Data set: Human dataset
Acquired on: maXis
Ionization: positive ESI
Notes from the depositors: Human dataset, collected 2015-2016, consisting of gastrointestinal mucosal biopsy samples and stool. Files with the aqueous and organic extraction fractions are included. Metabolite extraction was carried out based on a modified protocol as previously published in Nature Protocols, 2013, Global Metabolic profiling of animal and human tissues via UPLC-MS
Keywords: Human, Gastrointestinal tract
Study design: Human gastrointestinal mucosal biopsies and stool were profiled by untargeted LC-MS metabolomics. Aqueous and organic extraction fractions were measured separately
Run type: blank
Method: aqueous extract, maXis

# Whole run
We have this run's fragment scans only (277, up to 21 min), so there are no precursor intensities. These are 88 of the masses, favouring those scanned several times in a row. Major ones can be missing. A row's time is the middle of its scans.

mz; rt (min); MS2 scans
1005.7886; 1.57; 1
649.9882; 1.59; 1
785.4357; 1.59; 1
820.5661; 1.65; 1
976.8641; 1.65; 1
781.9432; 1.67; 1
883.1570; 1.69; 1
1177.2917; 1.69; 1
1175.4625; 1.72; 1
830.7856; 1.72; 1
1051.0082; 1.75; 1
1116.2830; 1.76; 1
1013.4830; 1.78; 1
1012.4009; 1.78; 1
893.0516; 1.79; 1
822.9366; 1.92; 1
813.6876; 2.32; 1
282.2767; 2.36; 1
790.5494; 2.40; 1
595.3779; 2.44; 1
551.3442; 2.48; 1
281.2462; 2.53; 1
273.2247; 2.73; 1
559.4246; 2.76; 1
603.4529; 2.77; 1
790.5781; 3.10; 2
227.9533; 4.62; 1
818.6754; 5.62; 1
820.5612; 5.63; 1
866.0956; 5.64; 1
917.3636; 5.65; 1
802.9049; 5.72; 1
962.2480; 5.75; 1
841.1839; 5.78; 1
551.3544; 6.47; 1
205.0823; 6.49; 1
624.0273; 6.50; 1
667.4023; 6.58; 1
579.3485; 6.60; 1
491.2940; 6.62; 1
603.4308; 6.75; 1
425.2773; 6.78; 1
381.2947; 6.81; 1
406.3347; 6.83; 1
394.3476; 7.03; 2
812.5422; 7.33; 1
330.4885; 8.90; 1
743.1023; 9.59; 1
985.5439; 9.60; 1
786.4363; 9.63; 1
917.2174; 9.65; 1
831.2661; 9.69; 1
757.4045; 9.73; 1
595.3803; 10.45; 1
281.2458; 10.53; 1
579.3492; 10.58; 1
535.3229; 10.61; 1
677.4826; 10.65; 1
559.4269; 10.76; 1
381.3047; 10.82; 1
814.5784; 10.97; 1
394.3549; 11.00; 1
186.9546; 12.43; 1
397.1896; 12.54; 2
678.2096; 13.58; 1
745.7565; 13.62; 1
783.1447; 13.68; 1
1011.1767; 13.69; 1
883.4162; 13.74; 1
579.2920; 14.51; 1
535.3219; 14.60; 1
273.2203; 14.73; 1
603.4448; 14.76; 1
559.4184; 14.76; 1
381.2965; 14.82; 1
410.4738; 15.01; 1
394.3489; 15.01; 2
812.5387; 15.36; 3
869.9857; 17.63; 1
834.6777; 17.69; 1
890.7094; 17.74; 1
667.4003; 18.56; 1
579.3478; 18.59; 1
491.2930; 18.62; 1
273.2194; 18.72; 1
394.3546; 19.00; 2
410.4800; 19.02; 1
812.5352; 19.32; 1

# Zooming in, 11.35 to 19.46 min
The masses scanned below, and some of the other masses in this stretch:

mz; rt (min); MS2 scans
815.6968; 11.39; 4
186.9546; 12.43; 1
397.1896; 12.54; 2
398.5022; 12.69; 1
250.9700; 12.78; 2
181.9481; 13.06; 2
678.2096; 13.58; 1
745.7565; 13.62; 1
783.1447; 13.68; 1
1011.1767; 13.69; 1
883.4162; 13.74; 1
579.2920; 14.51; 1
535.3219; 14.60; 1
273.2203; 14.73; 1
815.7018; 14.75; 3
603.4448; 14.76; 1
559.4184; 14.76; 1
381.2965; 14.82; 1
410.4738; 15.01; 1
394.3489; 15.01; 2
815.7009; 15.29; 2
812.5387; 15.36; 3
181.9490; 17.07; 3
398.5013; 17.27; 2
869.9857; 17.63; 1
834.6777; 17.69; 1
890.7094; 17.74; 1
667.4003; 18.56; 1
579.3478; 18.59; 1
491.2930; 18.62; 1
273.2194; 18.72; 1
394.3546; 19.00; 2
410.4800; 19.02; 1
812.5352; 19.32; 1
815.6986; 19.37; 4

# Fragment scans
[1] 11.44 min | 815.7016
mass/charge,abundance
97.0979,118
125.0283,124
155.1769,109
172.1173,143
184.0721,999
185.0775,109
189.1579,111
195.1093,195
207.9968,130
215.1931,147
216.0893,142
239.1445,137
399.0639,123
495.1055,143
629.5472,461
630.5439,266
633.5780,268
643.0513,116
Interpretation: sphingomyelin; SM 42:1;O2; C47H95N2O6P; [M+H]+.
Assigned peaks:
  m/z 184.0721 C5H15NO4P+
  m/z 189.1579 C9H21N2O2+

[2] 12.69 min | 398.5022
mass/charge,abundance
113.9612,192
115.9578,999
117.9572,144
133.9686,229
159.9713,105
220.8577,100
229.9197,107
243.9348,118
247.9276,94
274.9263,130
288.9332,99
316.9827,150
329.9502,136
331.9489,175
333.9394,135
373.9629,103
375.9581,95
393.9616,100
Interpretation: Likely inorganic or metal-containing ion.

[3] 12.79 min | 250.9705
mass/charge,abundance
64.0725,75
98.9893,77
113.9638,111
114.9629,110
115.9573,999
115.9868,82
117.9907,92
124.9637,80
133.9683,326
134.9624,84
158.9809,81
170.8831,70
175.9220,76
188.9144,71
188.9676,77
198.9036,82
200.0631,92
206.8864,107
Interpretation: Formula candidates: C7H8ClN2O2S2+, score 0.15.

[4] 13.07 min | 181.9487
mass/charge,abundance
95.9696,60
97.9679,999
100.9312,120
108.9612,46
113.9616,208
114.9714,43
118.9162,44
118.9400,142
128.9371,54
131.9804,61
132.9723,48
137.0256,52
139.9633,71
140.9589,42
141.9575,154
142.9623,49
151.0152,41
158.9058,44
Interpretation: Likely inorganic or metal-containing ion.

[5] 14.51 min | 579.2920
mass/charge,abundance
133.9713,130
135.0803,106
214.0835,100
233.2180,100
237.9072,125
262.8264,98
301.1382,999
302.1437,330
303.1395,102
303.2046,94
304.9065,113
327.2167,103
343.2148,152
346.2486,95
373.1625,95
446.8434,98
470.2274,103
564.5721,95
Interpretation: Tentative composition C32H44NaO8+.
Assigned peaks:
  m/z 135.0803 C9H11O+
  m/z 301.1382 C16H22NaO4+
  m/z 327.2167 C18H31O5+

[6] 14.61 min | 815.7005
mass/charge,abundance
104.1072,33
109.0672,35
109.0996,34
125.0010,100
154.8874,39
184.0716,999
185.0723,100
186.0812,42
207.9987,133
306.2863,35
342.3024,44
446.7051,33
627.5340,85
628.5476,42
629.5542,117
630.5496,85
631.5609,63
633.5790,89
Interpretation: SM 42:1;O2, C47H95N2O6P, [M+H]+; sphingomyelin by its class-specific fragments.
Assigned peaks:
  m/z 184.0716 C5H15NO4P+
  m/z 207.9987 C5H7NO6P+

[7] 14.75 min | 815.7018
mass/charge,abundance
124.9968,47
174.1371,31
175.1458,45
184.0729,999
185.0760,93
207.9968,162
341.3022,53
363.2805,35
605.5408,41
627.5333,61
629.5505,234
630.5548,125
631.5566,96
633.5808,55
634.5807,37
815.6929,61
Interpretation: [M+H]+ of SM 42:1;O2, C47H95N2O6P (rule-based lipid annotation). Only the total of carbons and double bonds is known.
Assigned peaks:
  m/z 124.9968 C4HN2O3+
  m/z 184.0729 C5H15NO4P+
  m/z 341.3022 C21H41O3+
  m/z 630.5548 C37H77NO4P+
  m/z 815.6929 C47H96N2O6P+ (precursor)

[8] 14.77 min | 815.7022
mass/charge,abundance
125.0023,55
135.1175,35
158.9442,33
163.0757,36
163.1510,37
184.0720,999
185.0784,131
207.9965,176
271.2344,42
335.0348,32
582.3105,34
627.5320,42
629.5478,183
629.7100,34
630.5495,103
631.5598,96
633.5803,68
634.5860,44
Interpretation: Lipid: SM 42:1;O2 (C47H95N2O6P, [M+H]+).
Assigned peaks:
  m/z 184.0720 C5H15NO4P+

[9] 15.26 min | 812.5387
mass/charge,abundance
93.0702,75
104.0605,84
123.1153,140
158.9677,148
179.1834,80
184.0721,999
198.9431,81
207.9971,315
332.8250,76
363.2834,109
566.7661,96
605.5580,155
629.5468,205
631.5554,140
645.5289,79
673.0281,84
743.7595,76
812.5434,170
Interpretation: C44H79NO10P+; most likely C44H78NO10P as [M+H]+. No structure assigned. This scan alone may not settle the call.
Assigned peaks:
  m/z 93.0702 C7H9+
  m/z 123.1153 C9H15+
  m/z 158.9677 CH4O7P+
  m/z 184.0721 C5H15NO4P+
  m/z 629.5468 C41H73O4+
  m/z 812.5434 C44H79NO10P+ (precursor)

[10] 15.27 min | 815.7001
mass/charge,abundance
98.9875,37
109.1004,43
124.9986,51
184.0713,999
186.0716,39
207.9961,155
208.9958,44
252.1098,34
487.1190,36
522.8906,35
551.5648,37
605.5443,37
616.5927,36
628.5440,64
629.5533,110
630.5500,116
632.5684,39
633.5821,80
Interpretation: Lipid: SM 42:1;O2 (C47H95N2O6P, [M+H]+). Only the total of carbons and double bonds is known.
Assigned peaks:
  m/z 109.1004 C8H13+
  m/z 184.0713 C5H15NO4P+

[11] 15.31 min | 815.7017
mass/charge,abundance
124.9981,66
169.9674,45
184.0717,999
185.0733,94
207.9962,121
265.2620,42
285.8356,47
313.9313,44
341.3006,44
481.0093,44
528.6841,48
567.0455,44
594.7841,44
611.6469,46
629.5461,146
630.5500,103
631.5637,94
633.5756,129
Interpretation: sphingomyelin; SM 42:1;O2; C47H95N2O6P; [M+H]+.
Assigned peaks:
  m/z 124.9981 C4HN2O3+
  m/z 184.0717 C5H15NO4P+
  m/z 265.2620 C17H33N2+

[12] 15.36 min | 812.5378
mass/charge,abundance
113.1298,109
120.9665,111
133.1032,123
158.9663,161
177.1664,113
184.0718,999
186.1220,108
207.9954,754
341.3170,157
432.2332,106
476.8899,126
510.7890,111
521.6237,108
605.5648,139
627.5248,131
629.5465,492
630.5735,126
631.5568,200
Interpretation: C44H79NO10P+; most likely C44H78NO10P as [M+H]+. No structure assigned. This scan alone may not settle the call.
Assigned peaks:
  m/z 184.0718 C5H15NO4P+
  m/z 341.3170 C25H41+
  m/z 605.5648 C43H73O+
  m/z 629.5465 C41H73O4+

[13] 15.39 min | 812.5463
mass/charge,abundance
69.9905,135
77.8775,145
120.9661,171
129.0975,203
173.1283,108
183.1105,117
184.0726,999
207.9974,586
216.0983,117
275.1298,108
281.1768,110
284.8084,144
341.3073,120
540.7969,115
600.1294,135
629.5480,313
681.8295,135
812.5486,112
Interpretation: C44H79NO10P+; most likely C44H78NO10P as [M+H]+. No structure assigned. This scan alone may not settle the call.
Assigned peaks:
  m/z 184.0726 C5H15NO4P+
  m/z 216.0983 C6H19NO5P+
  m/z 629.5480 C41H73O4+
  m/z 812.5486 C44H79NO10P+ (precursor)

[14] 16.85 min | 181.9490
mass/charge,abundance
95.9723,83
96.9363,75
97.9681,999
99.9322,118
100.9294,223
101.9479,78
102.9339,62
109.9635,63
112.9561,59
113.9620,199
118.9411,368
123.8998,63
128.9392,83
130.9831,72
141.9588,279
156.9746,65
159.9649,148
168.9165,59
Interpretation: Likely inorganic or metal-containing ion.

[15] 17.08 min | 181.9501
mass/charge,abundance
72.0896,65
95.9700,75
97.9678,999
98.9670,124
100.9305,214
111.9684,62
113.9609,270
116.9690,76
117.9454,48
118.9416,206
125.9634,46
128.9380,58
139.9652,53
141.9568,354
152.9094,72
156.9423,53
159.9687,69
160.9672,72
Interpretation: Likely inorganic or metal-containing ion.

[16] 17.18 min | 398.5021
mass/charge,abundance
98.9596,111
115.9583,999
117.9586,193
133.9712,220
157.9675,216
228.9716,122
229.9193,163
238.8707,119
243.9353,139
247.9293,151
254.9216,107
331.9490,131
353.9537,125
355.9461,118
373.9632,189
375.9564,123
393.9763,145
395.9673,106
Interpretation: Likely inorganic or metal-containing ion. This scan alone may not settle the call.

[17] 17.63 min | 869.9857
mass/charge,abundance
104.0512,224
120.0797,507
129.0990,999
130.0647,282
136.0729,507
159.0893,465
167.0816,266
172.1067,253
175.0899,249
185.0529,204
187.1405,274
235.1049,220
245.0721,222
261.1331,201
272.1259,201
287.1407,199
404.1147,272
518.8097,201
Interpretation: Low-mass fragments fit 130.0647 C9H8N+.

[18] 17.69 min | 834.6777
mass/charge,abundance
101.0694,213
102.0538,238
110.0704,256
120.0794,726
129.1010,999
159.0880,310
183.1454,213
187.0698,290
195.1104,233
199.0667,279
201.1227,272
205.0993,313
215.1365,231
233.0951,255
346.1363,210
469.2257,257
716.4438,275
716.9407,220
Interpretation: Low-mass fragments fit 102.0538 C4H8NO2+, 101.0694 C4H9N2O+.

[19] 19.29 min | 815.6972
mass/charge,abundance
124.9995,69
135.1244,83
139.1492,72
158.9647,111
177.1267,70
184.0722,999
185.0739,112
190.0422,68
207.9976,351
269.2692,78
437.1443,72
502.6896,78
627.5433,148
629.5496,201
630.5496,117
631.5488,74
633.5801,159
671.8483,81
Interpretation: SM 42:1;O2, C47H95N2O6P, [M+H]+; sphingomyelin by its class-specific fragments.
Assigned peaks:
  m/z 124.9995 C2H6O4P+
  m/z 177.1267 C12H17O+
  m/z 184.0722 C5H15NO4P+
  m/z 627.5433 C38H76O4P+
  m/z 631.5488 C36H76N2O4P+

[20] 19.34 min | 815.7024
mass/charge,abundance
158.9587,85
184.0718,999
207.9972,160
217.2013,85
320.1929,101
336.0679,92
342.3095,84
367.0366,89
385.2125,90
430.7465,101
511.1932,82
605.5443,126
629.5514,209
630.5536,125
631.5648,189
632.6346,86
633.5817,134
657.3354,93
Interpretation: [M+H]+ of SM 42:1;O2, C47H95N2O6P (rule-based lipid annotation). Sum composition; the individual chains are not resolved.
Assigned peaks:
  m/z 184.0718 C5H15NO4P+
  m/z 630.5536 C37H77NO4P+
  m/z 632.6346 C42H82NO2+

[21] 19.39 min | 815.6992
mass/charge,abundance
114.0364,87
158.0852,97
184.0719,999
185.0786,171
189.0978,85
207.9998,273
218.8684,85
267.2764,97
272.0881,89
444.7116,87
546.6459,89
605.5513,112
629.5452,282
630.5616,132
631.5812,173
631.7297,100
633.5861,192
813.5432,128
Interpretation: SM 42:1;O2, C47H95N2O6P, [M+H]+; sphingomyelin by its class-specific fragments. Sum composition; the individual chains are not resolved.
Assigned peaks:
  m/z 184.0719 C5H15NO4P+
  m/z 207.9998 C5H7NO6P+
  m/z 633.5861 C40H77N2O3+

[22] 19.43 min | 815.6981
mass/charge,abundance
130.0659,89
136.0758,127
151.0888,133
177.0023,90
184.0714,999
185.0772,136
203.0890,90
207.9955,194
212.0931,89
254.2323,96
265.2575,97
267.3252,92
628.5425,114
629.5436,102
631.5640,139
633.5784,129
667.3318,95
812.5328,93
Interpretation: [M+H]+ of SM 42:1;O2, C47H95N2O6P (rule-based lipid annotation).
Assigned peaks:
  m/z 130.0659 C9H8N+
  m/z 136.0758 C8H10NO+
  m/z 184.0714 C5H15NO4P+
  m/z 628.5425 C37H75NO4P+

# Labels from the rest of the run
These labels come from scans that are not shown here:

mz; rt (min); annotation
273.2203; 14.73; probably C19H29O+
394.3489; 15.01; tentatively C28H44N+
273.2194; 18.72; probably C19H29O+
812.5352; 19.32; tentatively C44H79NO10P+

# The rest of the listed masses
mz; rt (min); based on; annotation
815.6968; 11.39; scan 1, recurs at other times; SM 42:1;O2, C47H95N2O6P [M+H]+ (perhaps background, or a peak's tail)
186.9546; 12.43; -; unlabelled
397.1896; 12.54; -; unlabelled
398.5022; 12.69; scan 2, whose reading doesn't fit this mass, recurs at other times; unlabelled (perhaps background, or a peak's tail)
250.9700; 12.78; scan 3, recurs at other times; unlabelled (perhaps background, or a peak's tail)
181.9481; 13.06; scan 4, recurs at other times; probably an inorganic or metal-containing ion (perhaps background, or a peak's tail)
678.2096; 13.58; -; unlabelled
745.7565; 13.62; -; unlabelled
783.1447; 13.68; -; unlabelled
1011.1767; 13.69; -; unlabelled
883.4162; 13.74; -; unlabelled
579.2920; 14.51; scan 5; tentatively C32H44NaO8+
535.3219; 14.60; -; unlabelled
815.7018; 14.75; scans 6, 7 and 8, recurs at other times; SM 42:1;O2, C47H95N2O6P [M+H]+ (perhaps background, or a peak's tail)
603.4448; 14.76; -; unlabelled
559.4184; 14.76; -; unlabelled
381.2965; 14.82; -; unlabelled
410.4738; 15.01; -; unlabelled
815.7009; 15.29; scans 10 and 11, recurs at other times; SM 42:1;O2, C47H95N2O6P [M+H]+ (perhaps background, or a peak's tail)
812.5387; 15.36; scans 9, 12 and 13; probably C44H78NO10P [M+H]+
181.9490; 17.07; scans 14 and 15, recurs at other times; probably an inorganic or metal-containing ion (perhaps background, or a peak's tail)
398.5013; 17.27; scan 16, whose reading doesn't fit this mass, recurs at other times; unlabelled (perhaps background, or a peak's tail)
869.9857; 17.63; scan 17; unlabelled
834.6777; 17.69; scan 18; unlabelled
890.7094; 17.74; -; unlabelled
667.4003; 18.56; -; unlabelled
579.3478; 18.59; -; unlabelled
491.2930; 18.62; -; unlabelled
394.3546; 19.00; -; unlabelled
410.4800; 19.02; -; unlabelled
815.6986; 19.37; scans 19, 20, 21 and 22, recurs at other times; SM 42:1;O2, C47H95N2O6P [M+H]+ (perhaps background, or a peak's tail)